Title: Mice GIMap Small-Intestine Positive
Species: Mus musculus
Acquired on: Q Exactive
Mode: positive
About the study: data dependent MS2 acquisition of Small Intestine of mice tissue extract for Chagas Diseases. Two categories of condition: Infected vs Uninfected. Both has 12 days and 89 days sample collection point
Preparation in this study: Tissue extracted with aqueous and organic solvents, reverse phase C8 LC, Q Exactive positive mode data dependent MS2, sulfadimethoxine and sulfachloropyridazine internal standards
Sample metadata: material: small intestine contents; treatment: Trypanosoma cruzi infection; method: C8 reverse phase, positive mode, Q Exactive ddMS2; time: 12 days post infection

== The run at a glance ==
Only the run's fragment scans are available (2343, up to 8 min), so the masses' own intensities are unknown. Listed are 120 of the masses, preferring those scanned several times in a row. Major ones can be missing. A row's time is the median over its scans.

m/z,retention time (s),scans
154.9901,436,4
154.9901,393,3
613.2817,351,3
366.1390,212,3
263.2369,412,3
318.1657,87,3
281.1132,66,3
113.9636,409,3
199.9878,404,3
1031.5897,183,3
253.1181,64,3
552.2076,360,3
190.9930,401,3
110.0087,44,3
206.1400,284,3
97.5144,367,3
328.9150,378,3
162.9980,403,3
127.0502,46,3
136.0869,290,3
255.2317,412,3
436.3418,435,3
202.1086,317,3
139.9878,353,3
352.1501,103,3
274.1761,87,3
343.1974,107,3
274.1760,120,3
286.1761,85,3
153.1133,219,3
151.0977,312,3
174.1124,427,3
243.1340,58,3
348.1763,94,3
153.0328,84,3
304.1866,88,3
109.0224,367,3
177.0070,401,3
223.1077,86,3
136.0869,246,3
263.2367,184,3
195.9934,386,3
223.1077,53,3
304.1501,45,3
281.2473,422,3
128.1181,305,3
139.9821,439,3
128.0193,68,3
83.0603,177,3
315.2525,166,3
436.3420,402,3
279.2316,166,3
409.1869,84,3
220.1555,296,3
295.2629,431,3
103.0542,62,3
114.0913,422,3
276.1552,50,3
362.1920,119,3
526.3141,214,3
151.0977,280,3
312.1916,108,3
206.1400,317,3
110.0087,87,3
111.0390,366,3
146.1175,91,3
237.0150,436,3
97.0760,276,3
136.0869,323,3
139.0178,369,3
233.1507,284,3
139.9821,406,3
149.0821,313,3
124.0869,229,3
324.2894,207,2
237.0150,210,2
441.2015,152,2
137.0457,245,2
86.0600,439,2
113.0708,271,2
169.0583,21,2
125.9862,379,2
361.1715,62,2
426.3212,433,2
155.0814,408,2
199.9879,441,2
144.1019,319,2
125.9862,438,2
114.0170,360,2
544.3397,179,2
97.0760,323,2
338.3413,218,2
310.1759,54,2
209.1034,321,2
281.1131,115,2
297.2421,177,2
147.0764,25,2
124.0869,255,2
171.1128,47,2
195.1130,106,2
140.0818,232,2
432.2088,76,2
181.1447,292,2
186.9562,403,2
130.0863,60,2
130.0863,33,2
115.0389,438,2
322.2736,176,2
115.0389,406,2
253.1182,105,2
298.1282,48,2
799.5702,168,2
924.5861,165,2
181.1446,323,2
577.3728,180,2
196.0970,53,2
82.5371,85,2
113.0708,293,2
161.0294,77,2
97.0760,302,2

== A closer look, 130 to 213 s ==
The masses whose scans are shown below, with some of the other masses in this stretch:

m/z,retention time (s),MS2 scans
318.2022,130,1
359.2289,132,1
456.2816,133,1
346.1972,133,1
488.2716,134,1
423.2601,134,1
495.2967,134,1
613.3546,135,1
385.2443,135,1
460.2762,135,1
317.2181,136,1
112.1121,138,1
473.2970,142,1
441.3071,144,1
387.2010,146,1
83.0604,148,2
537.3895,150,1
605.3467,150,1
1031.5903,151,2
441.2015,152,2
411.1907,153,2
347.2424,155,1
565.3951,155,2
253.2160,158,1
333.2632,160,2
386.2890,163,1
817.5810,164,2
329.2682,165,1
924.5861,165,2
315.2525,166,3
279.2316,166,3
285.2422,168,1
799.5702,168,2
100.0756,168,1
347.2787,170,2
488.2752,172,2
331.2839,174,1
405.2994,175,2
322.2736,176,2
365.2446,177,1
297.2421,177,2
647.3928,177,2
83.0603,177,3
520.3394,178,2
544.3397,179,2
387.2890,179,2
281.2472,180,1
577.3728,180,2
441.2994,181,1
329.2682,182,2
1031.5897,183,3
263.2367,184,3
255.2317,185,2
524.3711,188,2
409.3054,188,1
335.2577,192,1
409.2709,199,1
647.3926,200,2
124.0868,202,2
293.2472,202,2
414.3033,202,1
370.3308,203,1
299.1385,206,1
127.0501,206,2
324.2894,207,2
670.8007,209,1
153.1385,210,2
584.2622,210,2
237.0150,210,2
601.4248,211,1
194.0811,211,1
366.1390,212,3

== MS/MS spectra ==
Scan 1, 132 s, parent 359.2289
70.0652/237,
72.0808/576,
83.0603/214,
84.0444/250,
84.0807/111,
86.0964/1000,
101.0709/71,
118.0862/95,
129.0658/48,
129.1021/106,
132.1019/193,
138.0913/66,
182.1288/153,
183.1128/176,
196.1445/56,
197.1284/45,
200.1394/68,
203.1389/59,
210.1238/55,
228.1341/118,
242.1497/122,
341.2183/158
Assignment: Likely formula C16H30N4O5 ([M+H]+, ion C16H31N4O5+).
Annotated peaks: m/z 341.2183 C16H29N4O4+ (loss of H2O) | m/z 242.1497 C11H20N3O3+ | m/z 228.1341 C10H18N3O3+ | m/z 210.1238 C10H16N3O2+ | m/z 203.1389 C9H19N2O3+ | m/z 200.1394 C9H18N3O2+ | m/z 197.1284 C10H17N2O2+ | m/z 196.1445 C10H18N3O+ | m/z 183.1128 C9H15N2O2+ | m/z 182.1288 C9H16N3O+ | m/z 138.0913 C8H12NO+ | m/z 132.1019 C6H14NO2+ | m/z 129.1021 C6H13N2O+ | m/z 129.0658 C5H9N2O2+ | m/z 118.0862 C5H12NO2+ | m/z 101.0709 C4H9N2O+ | m/z 86.0964 C5H12N+ | m/z 84.0807 C5H10N+ | m/z 84.0444 C4H6NO+ | m/z 83.0603 C4H7N2+ | m/z 72.0808 C4H10N+ | m/z 70.0652 C4H8N+

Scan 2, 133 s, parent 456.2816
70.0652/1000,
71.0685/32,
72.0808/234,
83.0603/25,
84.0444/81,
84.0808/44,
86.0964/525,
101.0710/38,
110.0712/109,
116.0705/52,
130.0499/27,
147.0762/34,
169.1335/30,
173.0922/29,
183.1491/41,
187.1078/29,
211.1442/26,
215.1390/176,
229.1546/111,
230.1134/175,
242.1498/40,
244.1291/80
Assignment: Tentative composition C21H38N5O6+.
Annotated peaks: m/z 244.1291 C10H18N3O4+ | m/z 230.1134 C9H16N3O4+ | m/z 229.1546 C11H21N2O3+ | m/z 215.1390 C10H19N2O3+ | m/z 183.1491 C10H19N2O+ | m/z 116.0705 C5H10NO2+ | m/z 110.0712 C5H8N3+ | m/z 86.0964 C5H12N+ | m/z 84.0808 C5H10N+ | m/z 84.0444 C4H6NO+ | m/z 72.0808 C4H10N+ | m/z 70.0652 C4H8N+

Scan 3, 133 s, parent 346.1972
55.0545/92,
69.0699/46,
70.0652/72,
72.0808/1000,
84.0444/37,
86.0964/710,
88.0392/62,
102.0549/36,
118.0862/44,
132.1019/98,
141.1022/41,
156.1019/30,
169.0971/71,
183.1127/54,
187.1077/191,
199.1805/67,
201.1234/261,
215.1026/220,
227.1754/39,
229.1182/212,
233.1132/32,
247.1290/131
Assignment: Likely formula C15H27N3O6 ([M+H]+, ion C15H28N3O6+). Class: Polypeptides.
Annotated peaks: m/z 247.1290 C10H19N2O5+ (loss of C5H9NO) | m/z 229.1182 C10H17N2O4+ | m/z 215.1026 C9H15N2O4+ | m/z 201.1234 C9H17N2O3+ | m/z 199.1805 C11H23N2O+ | m/z 187.1077 C8H15N2O3+ | m/z 183.1127 C9H15N2O2+ | m/z 169.0971 C8H13N2O2+ | m/z 141.1022 C7H13N2O+ | m/z 132.1019 C6H14NO2+ | m/z 118.0862 C5H12NO2+ | m/z 88.0392 C3H6NO2+ | m/z 86.0964 C5H12N+ | m/z 72.0808 C4H10N+ | m/z 70.0652 C4H8N+ | m/z 69.0699 C5H9+ | m/z 55.0545 C4H7+
Chance of each structure for C15H27N3O6 [M+H]+: 9% Val-Asp-Ile, CCC(C)C(NC(=O)C(CC(=O)O)NC(=O)C(N)C(C)C)C(=O)O | 7% Val-Asp-Leu, CC(C)CC(NC(=O)C(CC(=O)O)NC(=O)C(N)C(C)C)C(=O)O | 84% other

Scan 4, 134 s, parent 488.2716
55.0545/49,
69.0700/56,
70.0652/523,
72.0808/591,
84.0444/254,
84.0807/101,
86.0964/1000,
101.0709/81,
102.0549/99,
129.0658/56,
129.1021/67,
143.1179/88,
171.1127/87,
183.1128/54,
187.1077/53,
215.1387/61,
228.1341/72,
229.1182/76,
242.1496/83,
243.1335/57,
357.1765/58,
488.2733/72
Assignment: Likely formula C21H37N5O8 ([M+H]+, ion C21H38N5O8+).
Annotated peaks: m/z 488.2733 C21H38N5O8+ precursor | m/z 357.1765 C15H25N4O6+ | m/z 243.1335 C11H19N2O4+ | m/z 242.1496 C11H20N3O3+ | m/z 229.1182 C10H17N2O4+ | m/z 228.1341 C10H18N3O3+ | m/z 215.1387 C10H19N2O3+ | m/z 187.1077 C8H15N2O3+ | m/z 183.1128 C9H15N2O2+ | m/z 171.1127 C8H15N2O2+ | m/z 143.1179 C7H15N2O+ | m/z 129.1021 C6H13N2O+ | m/z 129.0658 C5H9N2O2+ | m/z 102.0549 C4H8NO2+ | m/z 101.0709 C4H9N2O+ | m/z 86.0964 C5H12N+ | m/z 84.0807 C5H10N+ | m/z 84.0444 C4H6NO+ | m/z 72.0808 C4H10N+ | m/z 70.0652 C4H8N+ | m/z 69.0700 C5H9+ | m/z 55.0545 C4H7+

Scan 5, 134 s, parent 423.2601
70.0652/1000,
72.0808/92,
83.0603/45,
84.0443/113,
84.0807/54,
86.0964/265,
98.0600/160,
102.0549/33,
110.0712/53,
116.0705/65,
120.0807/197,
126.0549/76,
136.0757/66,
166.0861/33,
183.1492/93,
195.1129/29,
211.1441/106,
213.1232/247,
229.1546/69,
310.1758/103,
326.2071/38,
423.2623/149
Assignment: Likely formula C21H34N4O5 ([M+H]+, ion C21H35N4O5+). Class: Polypeptides.
Annotated peaks: m/z 423.2623 C21H35N4O5+ precursor | m/z 310.1758 C15H24N3O4+ | m/z 229.1546 C11H21N2O3+ | m/z 213.1232 C10H17N2O3+ | m/z 211.1441 C11H19N2O2+ | m/z 183.1492 C10H19N2O+ | m/z 136.0757 C8H10NO+ | m/z 126.0549 C6H8NO2+ | m/z 120.0807 C8H10N+ | m/z 116.0705 C5H10NO2+ | m/z 110.0712 C5H8N3+ | m/z 98.0600 C5H8NO+ | m/z 86.0964 C5H12N+ | m/z 84.0807 C5H10N+ | m/z 84.0443 C4H6NO+ | m/z 83.0603 C4H7N2+ | m/z 72.0808 C4H10N+ | m/z 70.0652 C4H8N+
Chance of each structure for C21H34N4O5 [M+H]+: 17% CCC(C)C(NC(=O)C1CCCN1C(=O)C1CCCN1C(=O)C1CCCN1)C(=O)O (in silico) | 83% other

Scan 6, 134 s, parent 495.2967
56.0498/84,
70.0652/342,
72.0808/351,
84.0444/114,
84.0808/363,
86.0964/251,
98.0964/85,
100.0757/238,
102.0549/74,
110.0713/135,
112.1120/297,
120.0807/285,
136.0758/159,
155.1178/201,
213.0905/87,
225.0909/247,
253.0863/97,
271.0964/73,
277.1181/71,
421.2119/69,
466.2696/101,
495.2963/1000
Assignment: Likely formula C28H38N4O4 ([M+H]+, ion C28H39N4O4+).
Annotated peaks: m/z 495.2963 C28H39N4O4+ precursor | m/z 466.2696 C27H36N3O4+ (loss of CH3N) | m/z 421.2119 C25H29N2O4+ (loss of C3H10N2) | m/z 277.1181 C14H17N2O4+ | m/z 271.0964 C16H15O4+ | m/z 253.0863 C16H13O3+ | m/z 225.0909 C15H13O2+ | m/z 213.0905 C14H13O2+ | m/z 155.1178 C8H15N2O+ | m/z 136.0758 C8H10NO+ | m/z 120.0807 C8H10N+ | m/z 112.1120 C7H14N+ | m/z 110.0713 C5H8N3+ | m/z 102.0549 C4H8NO2+ | m/z 100.0757 C5H10NO+ | m/z 98.0964 C6H12N+ | m/z 86.0964 C5H12N+ | m/z 84.0808 C5H10N+ | m/z 84.0444 C4H6NO+ | m/z 72.0808 C4H10N+ | m/z 70.0652 C4H8N+ | m/z 56.0498 C3H6N+
Chance of each structure for C28H38N4O4 [M+H]+: 17% O=C1CC2NCCCNCCCCN(CCCN1)C(=O)CCc1ccc(O)c(c1)Oc1ccc2cc1 (in silico) | 83% other

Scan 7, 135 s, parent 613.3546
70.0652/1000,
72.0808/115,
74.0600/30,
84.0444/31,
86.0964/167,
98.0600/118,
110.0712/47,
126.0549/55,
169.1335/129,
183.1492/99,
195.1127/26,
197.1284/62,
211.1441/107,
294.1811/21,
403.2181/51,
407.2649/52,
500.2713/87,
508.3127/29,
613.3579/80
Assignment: Likely formula C28H48N6O9 ([M+H]+, ion C28H49N6O9+). Class: Polypeptides.
Annotated peaks: m/z 613.3579 C28H49N6O9+ precursor | m/z 500.2713 C22H38N5O8+ | m/z 403.2181 C17H31N4O7+ | m/z 211.1441 C11H19N2O2+ | m/z 197.1284 C10H17N2O2+ | m/z 183.1492 C10H19N2O+ | m/z 169.1335 C9H17N2O+ | m/z 126.0549 C6H8NO2+ | m/z 110.0712 C5H8N3+ | m/z 98.0600 C5H8NO+ | m/z 86.0964 C5H12N+ | m/z 72.0808 C4H10N+ | m/z 70.0652 C4H8N+
Chance of each structure for C28H48N6O9 [M+H]+: 11% CC(C)CC(N)C(=O)N1CCCC1C(=O)N1CCCC1C(=O)NC(C(=O)NC(C(=O)NC(CO)C(=O)O)C(C)O)C(C)C (in silico) | 89% other

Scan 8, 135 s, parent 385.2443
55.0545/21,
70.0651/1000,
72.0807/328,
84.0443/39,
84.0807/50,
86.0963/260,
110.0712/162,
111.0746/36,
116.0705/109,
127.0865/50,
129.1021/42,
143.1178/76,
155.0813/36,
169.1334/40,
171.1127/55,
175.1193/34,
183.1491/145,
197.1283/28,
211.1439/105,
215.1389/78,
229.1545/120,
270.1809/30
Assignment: Likely formula C18H32N4O5 ([M+H]+, ion C18H33N4O5+).
Annotated peaks: m/z 229.1545 C11H21N2O3+ | m/z 215.1389 C10H19N2O3+ | m/z 211.1439 C11H19N2O2+ | m/z 183.1491 C10H19N2O+ | m/z 171.1127 C8H15N2O2+ | m/z 143.1178 C7H15N2O+ | m/z 129.1021 C6H13N2O+ | m/z 127.0865 C6H11N2O+ | m/z 116.0705 C5H10NO2+ | m/z 110.0712 C5H8N3+ | m/z 86.0963 C5H12N+ | m/z 84.0807 C5H10N+ | m/z 72.0807 C4H10N+ | m/z 70.0651 C4H8N+

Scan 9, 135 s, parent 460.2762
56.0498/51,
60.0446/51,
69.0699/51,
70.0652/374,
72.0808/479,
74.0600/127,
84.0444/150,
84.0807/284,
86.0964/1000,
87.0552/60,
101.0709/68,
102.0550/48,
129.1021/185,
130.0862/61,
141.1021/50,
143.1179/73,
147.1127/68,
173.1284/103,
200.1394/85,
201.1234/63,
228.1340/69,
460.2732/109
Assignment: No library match. Ranked ion formulas (unconfirmed): C20H38N5O7+, score 0.38. Fragments with one fitting formula: 173.1284 C8H17N2O2+, 147.1127 C6H15N2O2+, 143.1179 C7H15N2O+, 130.0862 C6H12NO2+, 129.1021 C6H13N2O+, 101.0709 C4H9N2O+, 87.0552 C3H7N2O+, 86.0964 C5H12N+, 84.0807 C5H10N+, 84.0444 C4H6NO+, 74.0600 C3H8NO+, 72.0808 C4H10N+, 70.0652 C4H8N+, 69.0699 C5H9+, 60.0446 C2H6NO+, 56.0498 C3H6N+.

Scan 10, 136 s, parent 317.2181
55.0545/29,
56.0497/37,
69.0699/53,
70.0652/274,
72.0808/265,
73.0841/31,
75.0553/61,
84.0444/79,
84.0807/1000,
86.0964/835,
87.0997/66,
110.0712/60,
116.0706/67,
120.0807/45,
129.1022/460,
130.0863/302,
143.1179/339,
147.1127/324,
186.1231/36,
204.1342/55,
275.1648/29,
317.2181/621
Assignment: Likely formula C14H28N4O4 ([M+H]+, ion C14H29N4O4+). Class: Polypeptides.
Annotated peaks: m/z 317.2181 C14H29N4O4+ precursor | m/z 204.1342 C8H18N3O3+ | m/z 147.1127 C6H15N2O2+ | m/z 143.1179 C7H15N2O+ | m/z 130.0863 C6H12NO2+ | m/z 129.1022 C6H13N2O+ | m/z 120.0807 C8H10N+ | m/z 116.0706 C5H10NO2+ | m/z 110.0712 C5H8N3+ | m/z 86.0964 C5H12N+ | m/z 84.0807 C5H10N+ | m/z 84.0444 C4H6NO+ | m/z 75.0553 C2H7N2O+ | m/z 72.0808 C4H10N+ | m/z 70.0652 C4H8N+ | m/z 69.0699 C5H9+
Chance of each structure for C14H28N4O4 [M+H]+: 9% leucylglycyllysine, CC(C)CC(N)C(=O)NCC(=O)NC(CCCCN)C(=O)O | 7% isoleucylglycyllysine, CCC(C)C(N)C(=O)NCC(=O)NC(CCCCN)C(=O)O | 4% glycylisoleucyllysine, CCC(C)C(NC(=O)CN)C(=O)NC(CCCCN)C(=O)O | 80% other

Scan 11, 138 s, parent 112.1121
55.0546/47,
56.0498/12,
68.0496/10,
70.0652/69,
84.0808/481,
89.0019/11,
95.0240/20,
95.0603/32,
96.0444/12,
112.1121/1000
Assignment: The ion is C7H14N+.
Annotated peaks: m/z 112.1121 C7H14N+ precursor | m/z 84.0808 C5H10N+ (loss of C2H4) | m/z 70.0652 C4H8N+ (loss of C3H6) | m/z 55.0546 C4H7+ (loss of C3H7N)

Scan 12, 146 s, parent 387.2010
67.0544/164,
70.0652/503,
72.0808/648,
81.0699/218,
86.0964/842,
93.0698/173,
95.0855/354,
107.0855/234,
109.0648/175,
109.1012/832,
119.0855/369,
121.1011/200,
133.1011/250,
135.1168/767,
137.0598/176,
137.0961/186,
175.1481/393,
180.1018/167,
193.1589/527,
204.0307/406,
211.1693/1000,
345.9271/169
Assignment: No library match. No formula scored well. Precursor loses C6H8O6 to 211.1693. Fragments with one fitting formula: 137.0961 C9H13O+, 137.0598 C8H9O2+, 135.1168 C10H15+, 133.1011 C10H13+, 121.1011 C9H13+, 119.0855 C9H11+, 109.1012 C8H13+, 109.0648 C7H9O+, 107.0855 C8H11+, 95.0855 C7H11+, 93.0698 C7H9+, 86.0964 C5H12N+, 81.0699 C6H9+, 72.0808 C4H10N+, 70.0652 C4H8N+, 67.0544 C5H7+.

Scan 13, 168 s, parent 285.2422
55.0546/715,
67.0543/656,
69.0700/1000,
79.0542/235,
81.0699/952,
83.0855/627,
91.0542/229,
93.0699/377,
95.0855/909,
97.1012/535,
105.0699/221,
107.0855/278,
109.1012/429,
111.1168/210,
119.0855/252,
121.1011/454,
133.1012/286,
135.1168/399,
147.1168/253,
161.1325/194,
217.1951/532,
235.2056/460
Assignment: The ion is C17H33O3+. Class: Fatty Acyls.
Annotated peaks: m/z 235.2056 C16H27O+ | m/z 217.1951 C16H25+ | m/z 147.1168 C11H15+ | m/z 135.1168 C10H15+ | m/z 133.1012 C10H13+ | m/z 121.1011 C9H13+ | m/z 119.0855 C9H11+ | m/z 111.1168 C8H15+ | m/z 109.1012 C8H13+ | m/z 107.0855 C8H11+ | m/z 105.0699 C8H9+ | m/z 97.1012 C7H13+ | m/z 95.0855 C7H11+ | m/z 93.0699 C7H9+ | m/z 91.0542 C7H7+ | m/z 83.0855 C6H11+ | m/z 81.0699 C6H9+ | m/z 79.0542 C6H7+ | m/z 69.0700 C5H9+ | m/z 67.0543 C5H7+ | m/z 55.0546 C4H7+

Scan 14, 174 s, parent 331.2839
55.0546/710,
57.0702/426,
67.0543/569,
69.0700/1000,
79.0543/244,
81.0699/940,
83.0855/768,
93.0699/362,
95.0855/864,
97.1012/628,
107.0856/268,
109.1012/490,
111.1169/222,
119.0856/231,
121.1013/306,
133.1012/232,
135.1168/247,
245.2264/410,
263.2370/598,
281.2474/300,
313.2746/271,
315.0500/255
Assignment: Likely formula C19H38O4 ([M+H]+, ion C19H39O4+). Class: Fatty Acyls.
Annotated peaks: m/z 313.2746 C19H37O3+ (loss of H2O) | m/z 281.2474 C18H33O2+ | m/z 263.2370 C18H31O+ | m/z 245.2264 C18H29+ | m/z 135.1168 C10H15+ | m/z 133.1012 C10H13+ | m/z 121.1013 C9H13+ | m/z 119.0856 C9H11+ | m/z 111.1169 C8H15+ | m/z 109.1012 C8H13+ | m/z 107.0856 C8H11+ | m/z 97.1012 C7H13+ | m/z 95.0855 C7H11+ | m/z 93.0699 C7H9+ | m/z 83.0855 C6H11+ | m/z 81.0699 C6H9+ | m/z 79.0543 C6H7+ | m/z 69.0700 C5H9+ | m/z 67.0543 C5H7+ | m/z 57.0702 C4H9+ | m/z 55.0546 C4H7+
Chance of each structure for C19H38O4 [M+H]+: 18% methyl 9,18-dihydroxyoctadecanoate, COC(=O)CCCCCCCC(O)CCCCCCCCCO | 16% methyl 10,18-dihydroxyoctadecanoate, COC(=O)CCCCCCCCC(O)CCCCCCCCO | 4% methyl 9,10-dihydroxyoctadecanoate, CCCCCCCCC(O)C(O)CCCCCCCC(=O)OC | 62% other

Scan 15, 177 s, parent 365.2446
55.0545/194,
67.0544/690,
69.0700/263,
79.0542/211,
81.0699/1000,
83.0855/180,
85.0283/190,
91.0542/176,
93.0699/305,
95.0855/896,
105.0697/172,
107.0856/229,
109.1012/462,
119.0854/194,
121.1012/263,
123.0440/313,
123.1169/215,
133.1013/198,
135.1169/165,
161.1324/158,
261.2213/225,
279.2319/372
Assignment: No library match. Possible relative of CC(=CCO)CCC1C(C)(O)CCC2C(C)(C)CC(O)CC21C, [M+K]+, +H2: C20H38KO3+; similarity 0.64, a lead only. Ranked ion formulas (unconfirmed): C18H38O5P+, score 0.54; C23H34NaO2+, score 0.10. Top candidate: [M+H]+ of C18H37O5P. Assuming C18H38O5P+: fragment formulas: 279.2319 C18H31O2+, 261.2213 C18H29O+, 161.1324 C12H17+, 135.1169 C10H15+, 133.1013 C10H13+, 123.1169 C9H15+, 123.0440 C7H7O2+, 121.1012 C9H13+, 119.0854 C9H11+, 109.1012 C8H13+, 107.0856 C8H11+, 105.0697 C8H9+, 95.0855 C7H11+, 93.0699 C7H9+, 91.0542 C7H7+, 85.0283 C4H5O2+, 83.0855 C6H11+, 81.0699 C6H9+, 79.0542 C6H7+, 69.0700 C5H9+, 67.0544 C5H7+, 55.0545 C4H7+.

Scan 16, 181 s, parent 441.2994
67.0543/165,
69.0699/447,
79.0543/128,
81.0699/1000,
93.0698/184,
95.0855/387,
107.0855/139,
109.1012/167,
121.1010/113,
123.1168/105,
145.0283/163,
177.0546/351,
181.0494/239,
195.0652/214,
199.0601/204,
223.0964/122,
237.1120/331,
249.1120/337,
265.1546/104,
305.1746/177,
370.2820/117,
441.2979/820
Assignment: Likely formula C28H40O4 ([M+H]+, ion C28H41O4+).
Annotated peaks: m/z 441.2979 C28H41O4+ precursor | m/z 305.1746 C18H25O4+ | m/z 249.1120 C14H17O4+ | m/z 237.1120 C13H17O4+ | m/z 223.0964 C12H15O4+ | m/z 195.0652 C10H11O4+ | m/z 181.0494 C9H9O4+ | m/z 177.0546 C10H9O3+ | m/z 145.0283 C9H5O2+ | m/z 123.1168 C9H15+ | m/z 121.1010 C9H13+ | m/z 109.1012 C8H13+ | m/z 107.0855 C8H11+ | m/z 95.0855 C7H11+ | m/z 93.0698 C7H9+ | m/z 81.0699 C6H9+ | m/z 79.0543 C6H7+ | m/z 69.0699 C5H9+ | m/z 67.0543 C5H7+
Chance of each structure for C28H40O4 [M+H]+: 5% CC(C)=CCCC(C)=CCC1(CC=C(C)C)C(=O)C(CC=C(C)C)=C(O)C(C(=O)O)=C1C | 4% CC(=O)C1=C(O)C2(CC=C(C)C)CC(CC=C(C)C)C(C)(C)C(CC=C(C)C)(C1=O)C2=O | 4% CC(C)=CCC(=O)C1=C(O)C2(C)CC(CC=C(C)C)C(C)(C)C(CC=C(C)C)(C1=O)C2=O | 3% CC(=O)c1c(O)cc(OCC=C(C)CCC=C(C)C)c(CC=C(C)CCC=C(C)C)c1O | 84% other

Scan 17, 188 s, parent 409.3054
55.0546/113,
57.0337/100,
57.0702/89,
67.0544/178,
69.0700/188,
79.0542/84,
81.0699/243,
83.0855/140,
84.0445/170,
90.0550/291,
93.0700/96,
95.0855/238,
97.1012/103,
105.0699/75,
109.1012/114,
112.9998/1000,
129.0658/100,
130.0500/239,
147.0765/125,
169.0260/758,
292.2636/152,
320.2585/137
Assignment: Likely formula C23H40N2O4 ([M+H]+, ion C23H41N2O4+). Class: Carboxylic acids and derivatives. This scan alone may not settle the call.
Annotated peaks: m/z 320.2585 C20H34NO2+ (loss of C3H7NO2) | m/z 292.2636 C19H34NO+ | m/z 147.0765 C5H11N2O3+ | m/z 130.0500 C5H8NO3+ | m/z 129.0658 C5H9N2O2+ | m/z 109.1012 C8H13+ | m/z 105.0699 C8H9+ | m/z 97.1012 C7H13+ | m/z 95.0855 C7H11+ | m/z 93.0700 C7H9+ | m/z 90.0550 C3H8NO2+ | m/z 84.0445 C4H6NO+ | m/z 83.0855 C6H11+ | m/z 81.0699 C6H9+ | m/z 79.0542 C6H7+ | m/z 69.0700 C5H9+ | m/z 67.0544 C5H7+ | m/z 57.0702 C4H9+ | m/z 57.0337 C3H5O+ | m/z 55.0546 C4H7+
Chance of each structure for C23H40N2O4 [M+H]+: 10% CCCCCC=CCC=CCCCCCCCC(=O)NCC(=O)NC(C)C(=O)O (in silico) | 90% other

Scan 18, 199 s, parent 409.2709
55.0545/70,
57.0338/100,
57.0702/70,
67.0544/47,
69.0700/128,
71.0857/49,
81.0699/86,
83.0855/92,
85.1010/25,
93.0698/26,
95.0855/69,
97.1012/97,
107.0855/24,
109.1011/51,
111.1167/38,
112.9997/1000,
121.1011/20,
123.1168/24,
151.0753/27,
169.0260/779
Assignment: The ion is C25H38NaO3+. Another ion of the same compound would help confirm this.
Annotated peaks: m/z 169.0260 C9H6NaO2+ | m/z 109.1011 C8H13+ | m/z 97.1012 C7H13+ | m/z 95.0855 C7H11+ | m/z 83.0855 C6H11+ | m/z 81.0699 C6H9+ | m/z 71.0857 C5H11+ | m/z 69.0700 C5H9+ | m/z 67.0544 C5H7+ | m/z 57.0702 C4H9+ | m/z 57.0338 C3H5O+ | m/z 55.0545 C4H7+

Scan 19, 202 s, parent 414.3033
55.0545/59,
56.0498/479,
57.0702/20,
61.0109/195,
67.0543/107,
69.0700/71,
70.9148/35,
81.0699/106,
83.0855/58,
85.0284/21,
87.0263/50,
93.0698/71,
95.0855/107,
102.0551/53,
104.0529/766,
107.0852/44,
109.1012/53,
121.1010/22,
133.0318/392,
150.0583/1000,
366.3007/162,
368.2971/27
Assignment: Likely formula C23H43NO3S ([M+H]+, ion C23H44NO3S+). Class: Carboxylic acids and derivatives.
Annotated peaks: m/z 366.3007 C22H40NO3+ (loss of CH4S) | m/z 150.0583 C5H12NO2S+ | m/z 133.0318 C5H9O2S+ | m/z 109.1012 C8H13+ | m/z 107.0852 C8H11+ | m/z 104.0529 C4H10NS+ | m/z 102.0551 C4H8NO2+ | m/z 95.0855 C7H11+ | m/z 93.0698 C7H9+ | m/z 87.0263 C4H7S+ | m/z 83.0855 C6H11+ | m/z 81.0699 C6H9+ | m/z 69.0700 C5H9+ | m/z 67.0543 C5H7+ | m/z 61.0109 C2H5S+ | m/z 56.0498 C3H6N+ | m/z 55.0545 C4H7+

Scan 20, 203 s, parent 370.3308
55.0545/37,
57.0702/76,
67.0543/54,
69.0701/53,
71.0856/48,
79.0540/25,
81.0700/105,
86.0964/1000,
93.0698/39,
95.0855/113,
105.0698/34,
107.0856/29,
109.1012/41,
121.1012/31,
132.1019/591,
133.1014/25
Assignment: Likely formula C22H43NO3 ([M+H]+, ion C22H44NO3+). Class: Carboxylic acids and derivatives.
Annotated peaks: m/z 132.1019 C6H14NO2+ | m/z 109.1012 C8H13+ | m/z 95.0855 C7H11+ | m/z 86.0964 C5H12N+ | m/z 81.0700 C6H9+ | m/z 71.0856 C5H11+ | m/z 69.0701 C5H9+ | m/z 67.0543 C5H7+ | m/z 57.0702 C4H9+

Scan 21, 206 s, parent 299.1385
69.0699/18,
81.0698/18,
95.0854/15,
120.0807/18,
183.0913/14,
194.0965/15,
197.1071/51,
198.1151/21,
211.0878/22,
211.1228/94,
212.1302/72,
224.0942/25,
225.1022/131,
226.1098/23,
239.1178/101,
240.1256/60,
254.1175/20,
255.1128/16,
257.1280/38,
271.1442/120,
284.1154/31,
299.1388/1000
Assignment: The ion is C17H19N2O3+.
Annotated peaks: m/z 299.1388 C17H19N2O3+ precursor | m/z 284.1154 C16H16N2O3+• | m/z 271.1442 C16H19N2O2+ (loss of CO) | m/z 257.1280 C15H17N2O2+ (loss of C2H2O) | m/z 255.1128 C15H15N2O2+ (loss of C2H4O) | m/z 254.1175 C16H16NO2+ (loss of CH3NO) | m/z 240.1256 C15H16N2O+• | m/z 239.1178 C15H15N2O+ (loss of C2H4O2) | m/z 226.1098 C14H14N2O+• | m/z 225.1022 C14H13N2O+ (loss of C3H6O2) | m/z 224.0942 C14H12N2O+• | m/z 212.1302 C14H16N2+• | m/z 211.1228 C14H15N2+ (loss of C3H4O3) | m/z 198.1151 C13H14N2+• | m/z 197.1071 C13H13N2+ | m/z 194.0965 C14H12N+ | m/z 183.0913 C12H11N2+ | m/z 120.0807 C8H10N+ | m/z 95.0854 C7H11+ | m/z 81.0698 C6H9+ | m/z 69.0699 C5H9+

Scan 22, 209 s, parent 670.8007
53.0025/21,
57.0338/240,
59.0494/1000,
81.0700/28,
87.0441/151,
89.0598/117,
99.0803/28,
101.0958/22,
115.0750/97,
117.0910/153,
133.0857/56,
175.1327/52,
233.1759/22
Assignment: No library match. No formula scored well. Fragments with one fitting formula: 133.0857 C6H13O3+, 117.0910 C6H13O2+, 115.0750 C6H11O2+, 89.0598 C4H9O2+, 87.0441 C4H7O2+, 59.0494 C3H7O+, 57.0338 C3H5O+.

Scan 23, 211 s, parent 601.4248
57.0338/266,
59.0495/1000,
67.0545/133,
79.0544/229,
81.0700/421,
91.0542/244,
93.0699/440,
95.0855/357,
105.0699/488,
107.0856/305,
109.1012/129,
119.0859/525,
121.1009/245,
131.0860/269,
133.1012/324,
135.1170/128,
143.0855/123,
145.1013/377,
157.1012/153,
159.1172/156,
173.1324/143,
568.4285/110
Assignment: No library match. No formula scored well. Fragments with one fitting formula: 173.1324 C13H17+, 159.1172 C12H15+, 157.1012 C12H13+, 145.1013 C11H13+, 143.0855 C11H11+, 135.1170 C10H15+, 133.1012 C10H13+, 131.0860 C10H11+, 121.1009 C9H13+, 119.0859 C9H11+, 109.1012 C8H13+, 107.0856 C8H11+, 105.0699 C8H9+, 95.0855 C7H11+, 93.0699 C7H9+, 91.0542 C7H7+, 81.0700 C6H9+, 79.0544 C6H7+, 67.0545 C5H7+, 59.0495 C3H7O+, 57.0338 C3H5O+.

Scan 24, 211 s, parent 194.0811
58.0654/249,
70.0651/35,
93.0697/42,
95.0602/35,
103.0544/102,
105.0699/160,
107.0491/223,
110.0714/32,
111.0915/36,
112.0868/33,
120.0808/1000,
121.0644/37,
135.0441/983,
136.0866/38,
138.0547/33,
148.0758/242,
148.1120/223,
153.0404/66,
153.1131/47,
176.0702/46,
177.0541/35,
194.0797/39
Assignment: Likely formula C10H11NO3 ([M+H]+, ion C10H12NO3+).
Annotated peaks: m/z 194.0797 C10H12NO3+ precursor | m/z 176.0702 C10H10NO2+ (loss of H2O) | m/z 148.0758 C9H10NO+ (loss of CH2O2) | m/z 135.0441 C8H7O2+ (loss of C2H5NO) | m/z 120.0808 C8H10N+ (loss of C2H2O3) | m/z 107.0491 C7H7O+ (loss of C3H5NO2) | m/z 105.0699 C8H9+ (loss of C2H3NO3) | m/z 103.0544 C8H7+ (loss of C2H5NO3) | m/z 93.0697 C7H9+ | m/z 58.0654 C3H8N+
Chance of each structure for C10H11NO3 [M+H]+: 21% N-Formyl-phenylalanine, O=CNC(Cc1ccccc1)C(=O)O | 4% Phenylacetylglycine, O=C(O)CNC(=O)Cc1ccccc1 | 75% other

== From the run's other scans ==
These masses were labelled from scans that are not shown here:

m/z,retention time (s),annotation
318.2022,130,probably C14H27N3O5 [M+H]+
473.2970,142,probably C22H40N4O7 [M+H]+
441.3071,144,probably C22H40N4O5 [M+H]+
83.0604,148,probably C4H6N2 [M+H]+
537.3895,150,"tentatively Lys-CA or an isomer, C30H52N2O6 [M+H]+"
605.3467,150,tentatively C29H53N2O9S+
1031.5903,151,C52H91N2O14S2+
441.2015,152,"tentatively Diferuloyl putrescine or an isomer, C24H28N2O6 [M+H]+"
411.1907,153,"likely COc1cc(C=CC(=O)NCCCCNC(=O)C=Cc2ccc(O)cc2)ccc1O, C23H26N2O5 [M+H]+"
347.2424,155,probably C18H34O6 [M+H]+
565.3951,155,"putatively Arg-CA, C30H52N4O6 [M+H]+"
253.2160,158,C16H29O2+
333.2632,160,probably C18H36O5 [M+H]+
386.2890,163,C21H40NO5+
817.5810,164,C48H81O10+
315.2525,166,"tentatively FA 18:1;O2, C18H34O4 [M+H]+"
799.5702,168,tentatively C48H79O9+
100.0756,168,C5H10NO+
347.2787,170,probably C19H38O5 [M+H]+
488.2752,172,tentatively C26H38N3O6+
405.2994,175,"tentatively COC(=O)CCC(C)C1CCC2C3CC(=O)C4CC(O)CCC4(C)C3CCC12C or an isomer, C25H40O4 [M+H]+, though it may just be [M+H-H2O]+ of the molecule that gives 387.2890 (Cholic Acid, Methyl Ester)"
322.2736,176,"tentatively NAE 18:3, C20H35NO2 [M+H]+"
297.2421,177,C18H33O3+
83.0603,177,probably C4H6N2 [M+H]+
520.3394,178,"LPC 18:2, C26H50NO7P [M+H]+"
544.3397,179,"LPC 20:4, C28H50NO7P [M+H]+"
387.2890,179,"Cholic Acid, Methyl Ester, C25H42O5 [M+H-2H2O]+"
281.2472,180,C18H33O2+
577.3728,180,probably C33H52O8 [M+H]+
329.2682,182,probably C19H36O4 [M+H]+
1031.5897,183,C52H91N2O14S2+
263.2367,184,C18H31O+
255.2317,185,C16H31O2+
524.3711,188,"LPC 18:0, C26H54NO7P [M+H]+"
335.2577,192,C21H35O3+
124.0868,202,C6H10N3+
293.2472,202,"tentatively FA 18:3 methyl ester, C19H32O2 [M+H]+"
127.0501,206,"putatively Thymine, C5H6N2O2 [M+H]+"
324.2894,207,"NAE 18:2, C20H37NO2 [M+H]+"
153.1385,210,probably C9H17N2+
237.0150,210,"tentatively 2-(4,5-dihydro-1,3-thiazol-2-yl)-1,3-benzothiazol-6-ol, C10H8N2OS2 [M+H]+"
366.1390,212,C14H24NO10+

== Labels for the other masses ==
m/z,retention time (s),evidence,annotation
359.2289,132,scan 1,probably C16H30N4O5 [M+H]+
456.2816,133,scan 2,tentatively C21H38N5O6+
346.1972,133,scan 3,probably C15H27N3O6 [M+H]+
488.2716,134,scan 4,probably C21H37N5O8 [M+H]+
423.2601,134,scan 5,probably C21H34N4O5 [M+H]+
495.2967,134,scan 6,probably C28H38N4O4 [M+H]+
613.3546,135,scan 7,probably C28H48N6O9 [M+H]+
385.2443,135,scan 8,probably C18H32N4O5 [M+H]+
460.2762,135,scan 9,no label
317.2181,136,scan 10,probably C14H28N4O4 [M+H]+
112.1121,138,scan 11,C7H14N+
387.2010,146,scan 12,no label
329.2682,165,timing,probably [M+H-H2O]+ of the molecule that gives 347.2787 (C19H38O5)
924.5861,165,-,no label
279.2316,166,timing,probably [M+H-2H2O]+ of the molecule that gives 315.2525 (tentatively FA 18:1;O2)
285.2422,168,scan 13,C17H33O3+
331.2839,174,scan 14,probably C19H38O4 [M+H]+
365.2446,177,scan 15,no label
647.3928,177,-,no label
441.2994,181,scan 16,probably C28H40O4 [M+H]+
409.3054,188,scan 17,probably C23H40N2O4 [M+H]+
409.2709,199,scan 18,probably C25H38NaO3+
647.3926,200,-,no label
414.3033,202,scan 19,probably C23H43NO3S [M+H]+
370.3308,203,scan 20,probably C22H43NO3 [M+H]+
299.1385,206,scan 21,C17H19N2O3+
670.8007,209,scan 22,no label
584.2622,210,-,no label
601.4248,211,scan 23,no label
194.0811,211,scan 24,probably C10H11NO3 [M+H]+

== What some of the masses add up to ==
- At 166 s, 2 masses probably come from one molecule, tentatively FA 18:1;O2 (C18H34O4): 315.2525 [M+H]+ and 279.2316 [M+H-2H2O]+.
- At 170 s, 2 masses probably come from one molecule, C19H38O5: 347.2787 [M+H]+ and 329.2682 [M+H-H2O]+.